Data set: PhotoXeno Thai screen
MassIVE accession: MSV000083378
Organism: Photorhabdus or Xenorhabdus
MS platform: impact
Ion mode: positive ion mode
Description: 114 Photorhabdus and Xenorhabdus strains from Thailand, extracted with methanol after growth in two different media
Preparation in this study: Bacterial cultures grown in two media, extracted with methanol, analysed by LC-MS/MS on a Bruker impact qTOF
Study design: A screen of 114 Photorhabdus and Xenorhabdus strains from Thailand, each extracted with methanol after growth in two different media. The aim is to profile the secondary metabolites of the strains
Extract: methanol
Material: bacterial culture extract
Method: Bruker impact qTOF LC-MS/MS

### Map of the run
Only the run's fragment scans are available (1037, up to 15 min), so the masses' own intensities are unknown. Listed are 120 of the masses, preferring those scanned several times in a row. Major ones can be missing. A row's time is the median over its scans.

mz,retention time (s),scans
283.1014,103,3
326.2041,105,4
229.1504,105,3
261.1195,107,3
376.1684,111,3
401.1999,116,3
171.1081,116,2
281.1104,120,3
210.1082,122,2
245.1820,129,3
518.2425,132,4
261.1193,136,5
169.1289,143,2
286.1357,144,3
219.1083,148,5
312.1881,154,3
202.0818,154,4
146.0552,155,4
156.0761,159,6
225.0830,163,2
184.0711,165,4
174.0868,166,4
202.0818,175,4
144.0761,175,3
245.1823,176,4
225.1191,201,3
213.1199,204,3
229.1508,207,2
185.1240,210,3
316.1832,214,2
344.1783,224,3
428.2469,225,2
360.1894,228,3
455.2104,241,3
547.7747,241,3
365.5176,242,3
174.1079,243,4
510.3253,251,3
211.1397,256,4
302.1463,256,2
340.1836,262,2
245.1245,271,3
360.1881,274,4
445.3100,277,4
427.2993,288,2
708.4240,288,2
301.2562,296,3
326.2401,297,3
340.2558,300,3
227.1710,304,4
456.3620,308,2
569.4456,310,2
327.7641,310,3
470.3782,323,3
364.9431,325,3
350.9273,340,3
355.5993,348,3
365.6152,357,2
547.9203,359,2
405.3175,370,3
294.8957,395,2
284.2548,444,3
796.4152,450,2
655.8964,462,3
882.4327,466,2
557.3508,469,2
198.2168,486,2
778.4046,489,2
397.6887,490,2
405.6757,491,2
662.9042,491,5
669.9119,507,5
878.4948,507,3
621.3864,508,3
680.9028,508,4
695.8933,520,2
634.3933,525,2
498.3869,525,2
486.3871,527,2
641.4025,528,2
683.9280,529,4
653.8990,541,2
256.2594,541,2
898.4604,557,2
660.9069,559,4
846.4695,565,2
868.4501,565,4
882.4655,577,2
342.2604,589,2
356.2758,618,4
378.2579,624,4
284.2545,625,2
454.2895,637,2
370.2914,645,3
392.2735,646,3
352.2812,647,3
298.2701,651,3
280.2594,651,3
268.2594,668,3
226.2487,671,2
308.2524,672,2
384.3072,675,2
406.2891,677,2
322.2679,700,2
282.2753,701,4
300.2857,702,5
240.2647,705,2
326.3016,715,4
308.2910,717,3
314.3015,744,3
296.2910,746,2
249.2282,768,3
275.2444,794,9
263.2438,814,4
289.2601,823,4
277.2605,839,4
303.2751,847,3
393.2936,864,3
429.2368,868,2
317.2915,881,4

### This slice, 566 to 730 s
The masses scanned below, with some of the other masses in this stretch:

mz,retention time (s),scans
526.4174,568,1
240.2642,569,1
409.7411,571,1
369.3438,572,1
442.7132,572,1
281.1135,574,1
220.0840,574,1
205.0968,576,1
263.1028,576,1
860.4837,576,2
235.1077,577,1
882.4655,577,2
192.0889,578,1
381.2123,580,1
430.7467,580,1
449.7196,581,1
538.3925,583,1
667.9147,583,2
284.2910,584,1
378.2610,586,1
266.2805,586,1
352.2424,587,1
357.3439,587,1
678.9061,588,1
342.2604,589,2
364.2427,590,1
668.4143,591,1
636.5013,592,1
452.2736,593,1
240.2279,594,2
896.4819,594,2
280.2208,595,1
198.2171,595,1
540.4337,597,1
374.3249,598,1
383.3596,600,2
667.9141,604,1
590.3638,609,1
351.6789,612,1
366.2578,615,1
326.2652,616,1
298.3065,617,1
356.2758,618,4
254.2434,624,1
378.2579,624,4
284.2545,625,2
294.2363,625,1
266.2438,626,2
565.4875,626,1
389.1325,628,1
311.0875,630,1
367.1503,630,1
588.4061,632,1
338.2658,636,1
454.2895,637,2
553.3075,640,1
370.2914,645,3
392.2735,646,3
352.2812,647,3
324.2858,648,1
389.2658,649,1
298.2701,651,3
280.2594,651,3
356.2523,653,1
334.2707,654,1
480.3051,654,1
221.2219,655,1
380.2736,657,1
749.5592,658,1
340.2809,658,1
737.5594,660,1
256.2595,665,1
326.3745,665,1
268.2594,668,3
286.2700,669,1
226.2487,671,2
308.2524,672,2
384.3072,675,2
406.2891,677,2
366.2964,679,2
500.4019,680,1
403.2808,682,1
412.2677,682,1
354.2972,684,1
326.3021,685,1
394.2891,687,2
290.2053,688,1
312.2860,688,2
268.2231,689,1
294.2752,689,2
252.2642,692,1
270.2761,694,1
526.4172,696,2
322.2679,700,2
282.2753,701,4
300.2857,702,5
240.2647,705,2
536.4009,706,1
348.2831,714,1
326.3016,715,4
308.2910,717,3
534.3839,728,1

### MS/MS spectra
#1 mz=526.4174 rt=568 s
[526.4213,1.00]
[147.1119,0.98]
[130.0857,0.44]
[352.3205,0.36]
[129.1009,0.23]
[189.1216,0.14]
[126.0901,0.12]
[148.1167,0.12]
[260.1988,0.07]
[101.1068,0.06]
Ion formula probably C29H56N3O5+. Confidence 0.68.
Peak assignments: 101.1068 = C5H13N2+; 126.0901 = C7H12NO+; 130.0857 = C6H12NO2+; 147.1119 = C6H15N2O2+; 189.1216 = C8H17N2O3+; 260.1988 = C17H26NO+; 352.3205 = C22H42NO2+; 526.4213 = precursor

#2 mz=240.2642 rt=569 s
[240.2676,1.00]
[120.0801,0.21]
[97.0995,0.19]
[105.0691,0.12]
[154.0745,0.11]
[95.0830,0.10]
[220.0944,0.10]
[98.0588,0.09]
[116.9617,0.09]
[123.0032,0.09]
Low-mass fragments fit 97.0995 C7H13+. No confident formula. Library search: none.

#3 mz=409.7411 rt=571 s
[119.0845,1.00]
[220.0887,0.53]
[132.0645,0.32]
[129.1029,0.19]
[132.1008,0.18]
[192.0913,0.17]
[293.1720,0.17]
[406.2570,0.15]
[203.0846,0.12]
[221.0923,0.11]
Low-mass fragments fit 132.0645 C5H10NO3+. No confident formula. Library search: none.

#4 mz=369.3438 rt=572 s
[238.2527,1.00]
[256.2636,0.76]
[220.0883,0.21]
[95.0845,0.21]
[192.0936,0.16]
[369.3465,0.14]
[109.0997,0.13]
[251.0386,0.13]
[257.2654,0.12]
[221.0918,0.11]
Formula candidates: C22H45N2O2+, score 0.26. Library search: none.

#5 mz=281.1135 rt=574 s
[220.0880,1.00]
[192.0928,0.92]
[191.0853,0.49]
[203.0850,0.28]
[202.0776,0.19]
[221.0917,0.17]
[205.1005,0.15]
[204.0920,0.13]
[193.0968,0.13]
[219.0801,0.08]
Composition C18H17O3+; not identified further. Confidence 0.94. Class: Dihydrofurans. A better scan would help confirm this.
Peak assignments: 191.0853 = C15H11+; 203.0850 = C16H11+; 205.1005 = C16H13+; 219.0801 = C16H11O+

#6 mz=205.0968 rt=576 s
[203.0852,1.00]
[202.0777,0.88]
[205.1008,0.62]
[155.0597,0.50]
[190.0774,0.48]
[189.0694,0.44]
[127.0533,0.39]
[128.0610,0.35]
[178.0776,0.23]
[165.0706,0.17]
Ion formula probably C16H13+.

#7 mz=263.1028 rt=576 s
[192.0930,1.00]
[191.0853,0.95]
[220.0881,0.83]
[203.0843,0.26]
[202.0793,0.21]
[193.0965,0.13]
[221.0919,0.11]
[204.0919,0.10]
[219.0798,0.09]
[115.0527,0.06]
Losses from the precursor: C2H4O2 to 203.0843. Formula candidates: C16H16NaO2+, score 0.10. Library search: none.

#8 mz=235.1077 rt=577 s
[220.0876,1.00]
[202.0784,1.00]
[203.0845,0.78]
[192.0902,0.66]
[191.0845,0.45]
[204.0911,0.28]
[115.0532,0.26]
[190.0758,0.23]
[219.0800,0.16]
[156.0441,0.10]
Ion formula probably C17H15O+. A better scan would help confirm this. Confidence 0.88.
Peak assignments: 115.0532 = C9H7+; 191.0845 = C15H11+; 203.0845 = C16H11+; 219.0800 = C16H11O+

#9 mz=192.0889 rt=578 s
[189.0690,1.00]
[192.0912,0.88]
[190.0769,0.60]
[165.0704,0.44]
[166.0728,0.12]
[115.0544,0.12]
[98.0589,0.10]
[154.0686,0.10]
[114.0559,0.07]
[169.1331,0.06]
Low-mass fragments fit 114.0559 C5H8NO2+. No confident formula. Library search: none.

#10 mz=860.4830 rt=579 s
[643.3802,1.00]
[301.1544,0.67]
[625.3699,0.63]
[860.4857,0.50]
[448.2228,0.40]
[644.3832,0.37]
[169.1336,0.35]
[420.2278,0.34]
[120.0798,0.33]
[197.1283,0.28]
[M+H]+ of C46H65N7O9; a weak lead is xentrivalpeptide A, CC(C)C(NC(=O)Cc1ccccc1)C(=O)NC1C(=O)NC(Cc2ccccc2)C(=O)N2CCCC2C(=O)NC(C(C)C)C(=O)NC(C(C)C)C(=O)NC(C(C)C)C(=O)OC1C or something close to it. Confidence 0.60.
Structure candidates for C46H65N7O9 [M+H]+, most likely first: xentrivalpeptide A, CC(C)C(NC(=O)Cc1ccccc1)C(=O)NC1C(=O)NC(Cc2ccccc2)C(=O)N2CCCC2C(=O)NC(C(C)C)C(=O)NC(C(C)C)C(=O)NC(C(C)C)C(=O)OC1C, p=0.25; something else, p=0.75
Peak assignments: 120.0798 = C8H10N+; 169.1336 = C9H17N2O+; 197.1283 = C10H17N2O2+; 860.4857 = precursor

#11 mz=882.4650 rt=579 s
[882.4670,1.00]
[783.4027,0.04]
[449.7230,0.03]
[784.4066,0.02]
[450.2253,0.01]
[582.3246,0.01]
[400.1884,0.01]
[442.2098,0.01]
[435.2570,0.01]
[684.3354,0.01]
Elutes with scan 10, and together they fit one molecule, C46H65N7O9, as [M+H]+ there and [M+Na]+ here. [M+Na]+ of C46H65N7O9; a weak lead is xentrivalpeptide A, CC(C)C(NC(=O)Cc1ccccc1)C(=O)NC1C(=O)NC(Cc2ccccc2)C(=O)N2CCCC2C(=O)NC(C(C)C)C(=O)NC(C(C)C)C(=O)NC(C(C)C)C(=O)OC1C or something close to it. Confidence 0.56. Class: Peptidomimetics. This ion alone may not settle the call.

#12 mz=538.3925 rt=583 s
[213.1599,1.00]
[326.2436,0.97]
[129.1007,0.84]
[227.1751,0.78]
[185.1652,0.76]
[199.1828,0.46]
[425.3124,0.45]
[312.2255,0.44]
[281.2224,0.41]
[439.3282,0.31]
Ion formula probably C28H52N5O5+. Confidence 0.57.
Peak assignments: 185.1652 = C10H21N2O+; 213.1599 = C11H21N2O2+; 227.1751 = C12H23N2O2+; 326.2436 = C17H32N3O3+

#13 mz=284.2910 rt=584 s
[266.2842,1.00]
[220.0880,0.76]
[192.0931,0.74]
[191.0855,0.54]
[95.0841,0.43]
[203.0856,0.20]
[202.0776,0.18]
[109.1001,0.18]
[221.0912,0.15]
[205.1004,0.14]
Ion formula probably C18H38NO+. A better scan would help confirm this. Much of the strong signal is not assigned to this ion.

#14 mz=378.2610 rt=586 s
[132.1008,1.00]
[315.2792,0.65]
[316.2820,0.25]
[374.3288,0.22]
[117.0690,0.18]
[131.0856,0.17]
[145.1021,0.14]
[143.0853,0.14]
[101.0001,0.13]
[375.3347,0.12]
C22H36NO4+; most likely C22H35NO4 as [M+H]+. No structure assigned. Confidence 0.92. Class: Carboxylic acids and derivatives. A better scan would help confirm this.
Peak assignments: 117.0690 = C9H9+; 131.0856 = C10H11+; 132.1008 = C6H14NO2+; 143.0853 = C11H11+; 145.1021 = C11H13+

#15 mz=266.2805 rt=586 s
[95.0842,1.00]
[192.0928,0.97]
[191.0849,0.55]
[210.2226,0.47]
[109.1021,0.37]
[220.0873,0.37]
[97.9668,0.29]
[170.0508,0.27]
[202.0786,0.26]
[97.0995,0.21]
Low-mass fragments fit 97.0995 C7H13+. No confident formula. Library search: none.

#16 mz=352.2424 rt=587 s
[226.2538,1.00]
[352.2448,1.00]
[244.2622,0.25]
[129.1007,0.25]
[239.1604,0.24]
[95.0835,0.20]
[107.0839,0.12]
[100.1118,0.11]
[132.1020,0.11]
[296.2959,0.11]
Ion formula probably C18H35NNaO4+. This ion alone may not settle the call. Confidence 0.80.
Peak assignments: 100.1118 = C6H14N+; 132.1020 = C6H14NO2+; 226.2538 = C15H32N+; 244.2622 = C15H34NO+; 352.2448 = precursor

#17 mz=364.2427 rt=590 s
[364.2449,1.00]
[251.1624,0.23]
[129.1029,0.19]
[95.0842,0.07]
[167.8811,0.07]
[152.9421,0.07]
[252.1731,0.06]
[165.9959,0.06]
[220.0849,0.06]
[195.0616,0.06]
Ion formula probably C19H35NNaO4+. This ion alone may not settle the call.

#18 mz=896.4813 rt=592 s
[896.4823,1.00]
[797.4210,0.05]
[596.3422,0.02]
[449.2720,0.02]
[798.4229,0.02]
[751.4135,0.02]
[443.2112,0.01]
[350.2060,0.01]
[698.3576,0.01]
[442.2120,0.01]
Ion formula probably C47H67N7NaO9+. Confidence 0.73.
Structure candidates for C47H67N7O9 [M+Na]+, most likely first: Xentrivalpeptide N, CCC(C)C1NC(=O)C(C(C)C)NC(=O)C2CCCN2C(=O)C(Cc2ccccc2)NC(=O)C(NC(=O)C(NC(=O)Cc2ccccc2)C(C)C)C(C)OC(=O)C(C(C)C)NC1=O, p=0.45; something else, p=0.55

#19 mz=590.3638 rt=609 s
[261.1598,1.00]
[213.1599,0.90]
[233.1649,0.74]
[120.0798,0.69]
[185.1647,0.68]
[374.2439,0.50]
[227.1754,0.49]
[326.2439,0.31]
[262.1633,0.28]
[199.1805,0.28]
No confident formula. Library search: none.

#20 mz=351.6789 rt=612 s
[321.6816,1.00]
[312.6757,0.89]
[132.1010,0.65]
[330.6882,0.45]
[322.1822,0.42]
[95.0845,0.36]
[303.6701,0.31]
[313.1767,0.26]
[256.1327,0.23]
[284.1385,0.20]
No confident formula. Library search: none.

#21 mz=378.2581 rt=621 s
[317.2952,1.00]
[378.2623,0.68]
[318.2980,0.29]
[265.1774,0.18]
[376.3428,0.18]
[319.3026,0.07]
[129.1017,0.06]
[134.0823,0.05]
Composition C20H37NNaO4+; not identified further. This ion alone may not settle the call. Much of the strong signal is not assigned to this ion.

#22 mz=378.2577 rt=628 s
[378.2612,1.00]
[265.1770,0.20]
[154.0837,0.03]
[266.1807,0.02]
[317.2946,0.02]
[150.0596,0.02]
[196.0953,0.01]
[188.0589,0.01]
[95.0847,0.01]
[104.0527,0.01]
C20H37NNaO4+; most likely C20H37NO4 as [M+Na]+. No structure assigned. Confidence 0.89. Class: Carboxylic acids and derivatives. This ion alone may not settle the call.
Peak assignments: 95.0847 = C7H11+; 378.2612 = precursor

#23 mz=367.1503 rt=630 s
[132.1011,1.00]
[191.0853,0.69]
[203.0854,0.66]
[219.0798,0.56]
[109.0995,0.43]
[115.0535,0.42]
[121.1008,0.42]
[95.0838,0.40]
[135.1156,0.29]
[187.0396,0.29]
Formula candidates: C14H27N2O7S+, score 0.09. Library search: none.

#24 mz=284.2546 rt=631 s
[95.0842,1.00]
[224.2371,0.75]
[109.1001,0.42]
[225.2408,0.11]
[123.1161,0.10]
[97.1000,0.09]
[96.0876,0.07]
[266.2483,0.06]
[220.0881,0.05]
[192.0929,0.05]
Low-mass fragments fit 97.1000 C7H13+. Formula candidates: C17H34NO2+, score 0.40. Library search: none.

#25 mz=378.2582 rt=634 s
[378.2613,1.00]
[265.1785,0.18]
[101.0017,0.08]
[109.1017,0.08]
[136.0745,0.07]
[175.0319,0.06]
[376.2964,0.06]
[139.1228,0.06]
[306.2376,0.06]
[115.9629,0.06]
Low-mass fragments fit 139.1228 C8H15N2+, 109.1017 C8H13+. No confident formula. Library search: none.

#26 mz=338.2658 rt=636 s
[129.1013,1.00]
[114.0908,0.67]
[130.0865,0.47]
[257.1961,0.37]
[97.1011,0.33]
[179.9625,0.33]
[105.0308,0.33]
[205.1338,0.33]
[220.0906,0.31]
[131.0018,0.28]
Composition C20H36NO3+; not identified further. A better scan would help confirm this. Much of the strong signal is not assigned to this ion.

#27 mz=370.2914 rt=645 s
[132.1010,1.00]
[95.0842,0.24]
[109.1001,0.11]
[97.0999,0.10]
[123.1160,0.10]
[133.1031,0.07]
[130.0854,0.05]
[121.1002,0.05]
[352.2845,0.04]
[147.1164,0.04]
Ion formula probably C21H40NO4+. Confidence 0.80. Class: Carboxylic acids and derivatives.
Peak assignments: 95.0842 = C7H11+; 97.0999 = C7H13+; 109.1001 = C8H13+; 121.1002 = C9H13+; 123.1160 = C9H15+; 130.0854 = C6H12NO2+; 132.1010 = C6H14NO2+; 147.1164 = C11H15+; 352.2845 = C21H38NO3+

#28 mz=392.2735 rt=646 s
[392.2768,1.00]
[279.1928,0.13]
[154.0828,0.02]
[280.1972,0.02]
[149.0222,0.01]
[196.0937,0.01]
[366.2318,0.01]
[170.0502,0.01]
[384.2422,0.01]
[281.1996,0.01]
C21H39NNaO4+; most likely C21H39NO4 as [M+Na]+. No structure assigned. This ion alone may not settle the call. Confidence 0.75.
Peak assignments: 154.0828 = C6H13NNaO2+; 392.2768 = precursor

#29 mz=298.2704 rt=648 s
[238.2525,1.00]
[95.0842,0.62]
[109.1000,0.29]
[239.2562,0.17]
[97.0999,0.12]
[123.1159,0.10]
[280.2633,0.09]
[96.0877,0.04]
C18H36NO2+; most likely C18H35NO2 as [M+H]+. No structure assigned. Confidence 0.73.
Structure candidates for C18H35NO2 [M+H]+, most likely first: CC(=O)NCCCCCCCC=CCCCCCCCO (in silico), p=0.12; C=CCCCCCCCCCCCC(O)C(C)NC(C)=O (in silico), p=0.03; something else, p=0.85
Peak assignments: 95.0842 = C7H11+; 97.0999 = C7H13+; 109.1000 = C8H13+; 123.1159 = C9H15+; 238.2525 = C16H32N+; 280.2633 = C18H34NO+

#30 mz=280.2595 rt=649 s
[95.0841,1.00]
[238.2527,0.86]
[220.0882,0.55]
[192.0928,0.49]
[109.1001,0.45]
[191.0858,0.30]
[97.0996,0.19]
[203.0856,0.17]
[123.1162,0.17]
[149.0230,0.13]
Appears at about the same time as scan 29, and the two masses fit one molecule, C18H35NO2, as [M+H]+ there and [M+H-H2O]+ here. From this scan alone: Low-mass fragments fit 97.0996 C7H13+. No confident formula. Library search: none.

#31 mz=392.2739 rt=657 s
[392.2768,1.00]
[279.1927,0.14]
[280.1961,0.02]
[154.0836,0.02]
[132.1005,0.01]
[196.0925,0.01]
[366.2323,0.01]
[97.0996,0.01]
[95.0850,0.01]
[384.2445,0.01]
Ion formula probably C21H39NNaO4+. This ion alone may not settle the call. Confidence 0.76.
Peak assignments: 95.0850 = C7H11+; 97.0996 = C7H13+; 132.1005 = C6H14NO2+; 196.0925 = C8H15NNaO3+; 392.2768 = precursor

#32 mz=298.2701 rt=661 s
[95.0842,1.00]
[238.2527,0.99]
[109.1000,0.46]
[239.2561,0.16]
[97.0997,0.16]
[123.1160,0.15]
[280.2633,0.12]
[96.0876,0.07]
C18H36NO2+; most likely C18H35NO2 as [M+H]+. No structure assigned. Confidence 0.73.
Structure candidates for C18H35NO2 [M+H]+, most likely first: CC(=O)NCCCCCCCC=CCCCCCCCO (in silico), p=0.12; C=CCCCCCCCCCCCC(O)C(C)NC(C)=O (in silico), p=0.03; something else, p=0.85
Peak assignments: 95.0842 = C7H11+; 97.0997 = C7H13+; 109.1000 = C8H13+; 123.1160 = C9H15+; 238.2527 = C16H32N+; 280.2633 = C18H34NO+

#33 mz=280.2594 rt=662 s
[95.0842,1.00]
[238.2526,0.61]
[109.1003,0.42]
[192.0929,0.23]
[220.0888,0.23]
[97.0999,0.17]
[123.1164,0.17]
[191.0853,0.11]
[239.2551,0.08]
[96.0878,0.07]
This mass peaks at the same time as that of scan 29, and the two masses fit one molecule, C18H35NO2, as [M+H]+ there and [M+H-H2O]+ here. From this scan alone: Low-mass fragments fit 97.0999 C7H13+. Formula candidates: C18H34NO+, score 0.31. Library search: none.

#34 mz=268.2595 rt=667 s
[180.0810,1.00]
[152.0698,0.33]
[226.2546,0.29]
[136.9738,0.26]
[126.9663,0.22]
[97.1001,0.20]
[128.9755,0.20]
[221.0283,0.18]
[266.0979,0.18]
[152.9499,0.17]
Ion formula probably C17H34NO+. A better scan would help confirm this. Much of the strong signal is not assigned to this ion.

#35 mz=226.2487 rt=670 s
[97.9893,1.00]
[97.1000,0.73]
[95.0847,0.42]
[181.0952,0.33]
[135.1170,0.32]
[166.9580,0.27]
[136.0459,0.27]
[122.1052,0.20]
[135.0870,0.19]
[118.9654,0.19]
Ion formula probably C15H32N+. Possibly formed in the source.

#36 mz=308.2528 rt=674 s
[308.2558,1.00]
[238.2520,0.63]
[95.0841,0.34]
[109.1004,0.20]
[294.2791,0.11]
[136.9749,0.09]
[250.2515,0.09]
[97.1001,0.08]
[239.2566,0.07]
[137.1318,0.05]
Ion formula probably C19H34NO2+. A better scan would help confirm this. Confidence 0.76.
Structure candidates for C19H33NO2 [M+H]+, most likely first: Fingolimod, CCCCCCCCc1ccc(CCC(N)(CO)CO)cc1, p=0.25; something else, p=0.75
Peak assignments: 95.0841 = C7H11+; 97.1001 = C7H13+; 109.1004 = C8H13+; 137.1318 = C10H17+; 238.2520 = C16H32N+; 250.2515 = C17H32N+; 308.2558 = precursor

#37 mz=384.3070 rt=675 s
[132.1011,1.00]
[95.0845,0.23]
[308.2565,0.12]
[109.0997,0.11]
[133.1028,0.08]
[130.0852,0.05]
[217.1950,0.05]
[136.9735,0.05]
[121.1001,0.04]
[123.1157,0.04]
Ion formula probably C22H42NO4+. Confidence 0.89. Class: Carboxylic acids and derivatives.
Peak assignments: 95.0845 = C7H11+; 109.0997 = C8H13+; 121.1001 = C9H13+; 123.1157 = C9H15+; 130.0852 = C6H12NO2+; 132.1011 = C6H14NO2+; 308.2565 = C19H34NO2+

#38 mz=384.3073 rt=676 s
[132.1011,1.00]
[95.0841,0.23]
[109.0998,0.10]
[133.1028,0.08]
Ion formula probably C22H42NO4+. Confidence 0.89. Class: Carboxylic acids and derivatives.
Peak assignments: 95.0841 = C7H11+; 109.0998 = C8H13+; 132.1011 = C6H14NO2+

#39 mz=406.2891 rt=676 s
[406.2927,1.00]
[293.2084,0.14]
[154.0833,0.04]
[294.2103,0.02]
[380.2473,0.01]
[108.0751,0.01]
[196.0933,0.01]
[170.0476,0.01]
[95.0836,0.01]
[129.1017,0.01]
C22H41NNaO4+; most likely C22H41NO4 as [M+Na]+. No structure assigned. Confidence 0.83. Class: Carboxylic acids and derivatives. This ion alone may not settle the call.
Peak assignments: 154.0833 = C6H13NNaO2+; 196.0933 = C8H15NNaO3+; 406.2927 = precursor

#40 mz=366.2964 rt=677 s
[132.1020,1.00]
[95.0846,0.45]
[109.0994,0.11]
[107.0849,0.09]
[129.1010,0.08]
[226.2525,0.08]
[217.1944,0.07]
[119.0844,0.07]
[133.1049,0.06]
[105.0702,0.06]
Tentatively the lipid FA 16:2 amide of leucine (C22H39NO3, [M+H]+). Confidence 0.64.
Peak assignments: 95.0846 = C7H11+; 105.0702 = C8H9+; 107.0849 = C8H11+; 109.0994 = C8H13+; 119.0844 = C9H11+; 132.1020 = C6H14NO2+; 217.1944 = C16H25+; 226.2525 = C15H32N+

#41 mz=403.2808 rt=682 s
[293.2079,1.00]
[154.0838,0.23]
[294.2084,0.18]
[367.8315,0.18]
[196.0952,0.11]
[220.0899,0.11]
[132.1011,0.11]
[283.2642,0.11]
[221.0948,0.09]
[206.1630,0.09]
No confident formula. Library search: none.

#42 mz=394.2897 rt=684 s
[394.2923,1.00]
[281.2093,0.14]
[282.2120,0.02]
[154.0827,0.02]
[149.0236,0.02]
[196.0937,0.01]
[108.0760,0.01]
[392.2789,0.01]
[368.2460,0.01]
C21H41NNaO4+; most likely C21H41NO4 as [M+Na]+. No structure assigned. Confidence 0.89. Class: Carboxylic acids and derivatives.
Structure candidates for C21H41NO4 [M+Na]+, most likely first: CCCCCCCCCCCCC(O)CC(=O)NC(CC(C)C)C(=O)O (in silico), p=0.16; CCCCCCCCCCCCC(O)CC(=O)NC(C(=O)O)C(C)CC (in silico), p=0.03; something else, p=0.81
Peak assignments: 108.0760 = C5H11NNa+; 154.0827 = C6H13NNaO2+; 394.2923 = precursor

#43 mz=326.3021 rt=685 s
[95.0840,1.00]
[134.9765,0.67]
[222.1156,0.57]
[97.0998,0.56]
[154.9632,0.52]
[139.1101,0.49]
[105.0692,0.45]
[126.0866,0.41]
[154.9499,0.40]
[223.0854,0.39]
Ion formula probably C20H40NO2+. Much of the strong signal is not assigned to this ion.

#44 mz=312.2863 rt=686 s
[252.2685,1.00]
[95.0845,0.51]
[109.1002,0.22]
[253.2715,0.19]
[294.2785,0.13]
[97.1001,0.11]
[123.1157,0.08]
Ion formula probably C19H38NO2+. A better scan would help confirm this. Confidence 0.70.
Peak assignments: 95.0845 = C7H11+; 97.1001 = C7H13+; 109.1002 = C8H13+; 123.1157 = C9H15+; 252.2685 = C17H34N+; 294.2785 = C19H36NO+

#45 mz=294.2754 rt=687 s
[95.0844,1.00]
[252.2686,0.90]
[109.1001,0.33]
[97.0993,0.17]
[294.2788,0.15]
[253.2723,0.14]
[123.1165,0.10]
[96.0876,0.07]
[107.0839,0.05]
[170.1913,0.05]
Formula candidates: C19H36NO+, score 0.59. Top candidate: [M+H]+ of C19H35NO. Under C19H36NO+: fragment formulas: 252.2686 C17H34N+, 170.1913 C11H24N+, 123.1165 C9H15+, 109.1001 C8H13+, 107.0839 C8H11+, 97.0993 C7H13+, 95.0844 C7H11+. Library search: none.

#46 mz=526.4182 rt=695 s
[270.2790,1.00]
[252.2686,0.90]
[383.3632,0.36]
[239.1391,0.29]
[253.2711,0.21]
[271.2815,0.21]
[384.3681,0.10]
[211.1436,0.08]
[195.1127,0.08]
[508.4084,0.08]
Formula candidates: C29H56N3O5+, score 0.58. Top candidate: [M+H]+ of C29H55N3O5. Under C29H56N3O5+: peaks explained: 508.4084 C29H54N3O4+, 270.2790 C17H36NO+, 252.2686 C17H34N+, 211.1436 C11H19N2O2+, 195.1127 C10H15N2O2+. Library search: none.

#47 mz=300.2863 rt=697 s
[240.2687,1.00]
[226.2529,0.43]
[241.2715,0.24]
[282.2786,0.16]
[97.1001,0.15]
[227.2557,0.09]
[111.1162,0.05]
Ion formula probably C18H38NO2+. A better scan would help confirm this. Confidence 0.87.
Peak assignments: 97.1001 = C7H13+; 111.1162 = C8H15+; 226.2529 = C15H32N+; 240.2687 = C16H34N+; 282.2786 = C18H36NO+

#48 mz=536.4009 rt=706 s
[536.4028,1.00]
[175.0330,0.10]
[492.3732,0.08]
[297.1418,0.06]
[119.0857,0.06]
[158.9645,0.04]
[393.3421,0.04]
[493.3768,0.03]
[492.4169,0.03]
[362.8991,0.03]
No confident formula. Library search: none.

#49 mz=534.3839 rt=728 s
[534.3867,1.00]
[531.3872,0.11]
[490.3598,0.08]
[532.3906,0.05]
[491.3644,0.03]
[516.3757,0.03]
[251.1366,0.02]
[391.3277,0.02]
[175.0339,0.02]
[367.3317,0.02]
Losses from the precursor: H2O to 516.3757. No confident formula. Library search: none.

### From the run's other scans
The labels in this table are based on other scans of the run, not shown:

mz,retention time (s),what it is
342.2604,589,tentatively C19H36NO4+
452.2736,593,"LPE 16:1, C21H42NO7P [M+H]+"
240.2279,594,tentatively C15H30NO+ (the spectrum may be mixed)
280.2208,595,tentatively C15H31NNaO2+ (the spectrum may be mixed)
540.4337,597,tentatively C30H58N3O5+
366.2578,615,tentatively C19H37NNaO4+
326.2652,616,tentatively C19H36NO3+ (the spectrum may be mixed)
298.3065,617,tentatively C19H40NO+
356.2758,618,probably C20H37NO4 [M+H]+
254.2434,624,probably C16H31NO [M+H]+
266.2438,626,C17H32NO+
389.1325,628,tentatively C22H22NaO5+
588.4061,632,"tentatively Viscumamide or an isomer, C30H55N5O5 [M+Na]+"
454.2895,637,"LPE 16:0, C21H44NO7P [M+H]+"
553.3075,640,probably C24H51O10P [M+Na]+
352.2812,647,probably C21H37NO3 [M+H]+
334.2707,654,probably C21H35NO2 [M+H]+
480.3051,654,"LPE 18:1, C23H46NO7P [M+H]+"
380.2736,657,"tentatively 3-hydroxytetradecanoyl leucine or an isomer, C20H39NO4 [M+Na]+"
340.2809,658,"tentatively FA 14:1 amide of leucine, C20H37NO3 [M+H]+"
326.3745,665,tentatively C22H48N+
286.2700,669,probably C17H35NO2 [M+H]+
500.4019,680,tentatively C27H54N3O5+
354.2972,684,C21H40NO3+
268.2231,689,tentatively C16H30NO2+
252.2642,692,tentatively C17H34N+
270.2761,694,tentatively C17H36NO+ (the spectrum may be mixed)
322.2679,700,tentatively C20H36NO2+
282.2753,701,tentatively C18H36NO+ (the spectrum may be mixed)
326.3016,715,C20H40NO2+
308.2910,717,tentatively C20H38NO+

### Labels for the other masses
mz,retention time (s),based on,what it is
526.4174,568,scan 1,tentatively C29H56N3O5+
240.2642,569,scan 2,not assigned
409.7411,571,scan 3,not assigned
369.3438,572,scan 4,not assigned
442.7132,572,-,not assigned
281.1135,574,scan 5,probably C18H17O3+
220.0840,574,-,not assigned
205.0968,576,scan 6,tentatively C16H13+
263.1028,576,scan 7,not assigned
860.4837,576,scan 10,"tentatively xentrivalpeptide A or an isomer, C46H65N7O9 [M+H]+"
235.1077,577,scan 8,tentatively C17H15O+
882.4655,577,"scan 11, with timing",probably [M+Na]+ of the molecule that gives 860.4837 (tentatively xentrivalpeptide A or an isomer)
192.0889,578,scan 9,not assigned
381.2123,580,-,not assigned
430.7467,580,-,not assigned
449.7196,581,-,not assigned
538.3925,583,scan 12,tentatively C28H52N5O5+
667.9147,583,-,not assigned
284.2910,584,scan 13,tentatively C18H38NO+ (the spectrum may be mixed)
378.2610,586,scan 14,probably C22H35NO4 [M+H]+
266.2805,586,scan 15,not assigned
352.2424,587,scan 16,tentatively C18H35NNaO4+
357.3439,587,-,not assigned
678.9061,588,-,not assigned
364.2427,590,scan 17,tentatively C19H35NNaO4+
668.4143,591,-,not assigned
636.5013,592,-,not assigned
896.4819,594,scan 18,tentatively C47H67N7NaO9+
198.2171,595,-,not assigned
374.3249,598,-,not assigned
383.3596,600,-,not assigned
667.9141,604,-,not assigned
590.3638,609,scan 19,not assigned
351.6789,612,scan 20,not assigned
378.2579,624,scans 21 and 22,probably C20H37NO4 [M+Na]+
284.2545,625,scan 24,not assigned
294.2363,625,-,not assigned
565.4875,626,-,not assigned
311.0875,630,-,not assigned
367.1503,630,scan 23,not assigned
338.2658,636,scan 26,probably C20H36NO3+ (the spectrum may be mixed)
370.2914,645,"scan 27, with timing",probably [M+H]+ of the molecule that gives 392.2735 (C21H39NO4)
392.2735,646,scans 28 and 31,probably C21H39NO4 [M+Na]+
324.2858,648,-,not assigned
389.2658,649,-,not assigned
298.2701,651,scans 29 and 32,probably C18H35NO2 [M+H]+
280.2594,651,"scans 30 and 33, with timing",probably [M+H-H2O]+ of the molecule that gives 298.2701 (C18H35NO2)
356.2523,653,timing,probably [M+Na]+ of the molecule that gives 334.2707 (C21H35NO2)
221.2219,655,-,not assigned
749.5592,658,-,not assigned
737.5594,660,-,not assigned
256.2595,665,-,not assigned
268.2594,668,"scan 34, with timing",probably [M+H-H2O]+ of the molecule that gives 286.2700 (C17H35NO2)
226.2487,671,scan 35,tentatively C15H32N+
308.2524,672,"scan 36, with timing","tentatively C19H34NO2+, though it may just be [M+Na]+ of the molecule that gives 286.2700 (C17H35NO2)"
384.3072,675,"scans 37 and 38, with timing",probably [M+H]+ of the molecule that gives 406.2891 (C22H41NO4)
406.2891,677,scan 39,probably C22H41NO4 [M+Na]+
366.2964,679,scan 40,"tentatively FA 16:2 amide of leucine, C22H39NO3 [M+H]+"
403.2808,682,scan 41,not assigned
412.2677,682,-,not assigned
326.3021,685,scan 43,tentatively C20H40NO2+ (the spectrum may be mixed)
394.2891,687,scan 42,probably C21H41NO4 [M+Na]+
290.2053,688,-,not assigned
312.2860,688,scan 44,tentatively C19H38NO2+
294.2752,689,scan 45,not assigned
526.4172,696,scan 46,not assigned
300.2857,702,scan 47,tentatively C18H38NO2+
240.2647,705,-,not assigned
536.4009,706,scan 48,not assigned
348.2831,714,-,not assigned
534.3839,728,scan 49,not assigned

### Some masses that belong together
- At 576 s, 2 masses probably come from one molecule, tentatively xentrivalpeptide A or an isomer (C46H65N7O9): 860.4837 [M+H]+ and 882.4655 [M+Na]+.
- At 646 s, 2 masses probably come from one molecule, C21H39NO4: 392.2735 [M+Na]+ and 370.2914 [M+H]+.
- At 651 s, 2 masses probably come from one molecule, C18H35NO2: 298.2701 [M+H]+ and 280.2594 [M+H-H2O]+.
- At 654 s, 2 masses probably come from one molecule, C21H35NO2: 334.2707 [M+H]+ and 356.2523 [M+Na]+.
- At 669 s, 2 masses probably come from one molecule, C17H35NO2: 286.2700 [M+H]+ and 268.2594 [M+H-H2O]+.
- At 677 s, 2 masses probably come from one molecule, C22H41NO4: 406.2891 [M+Na]+ and 384.3072 [M+H]+.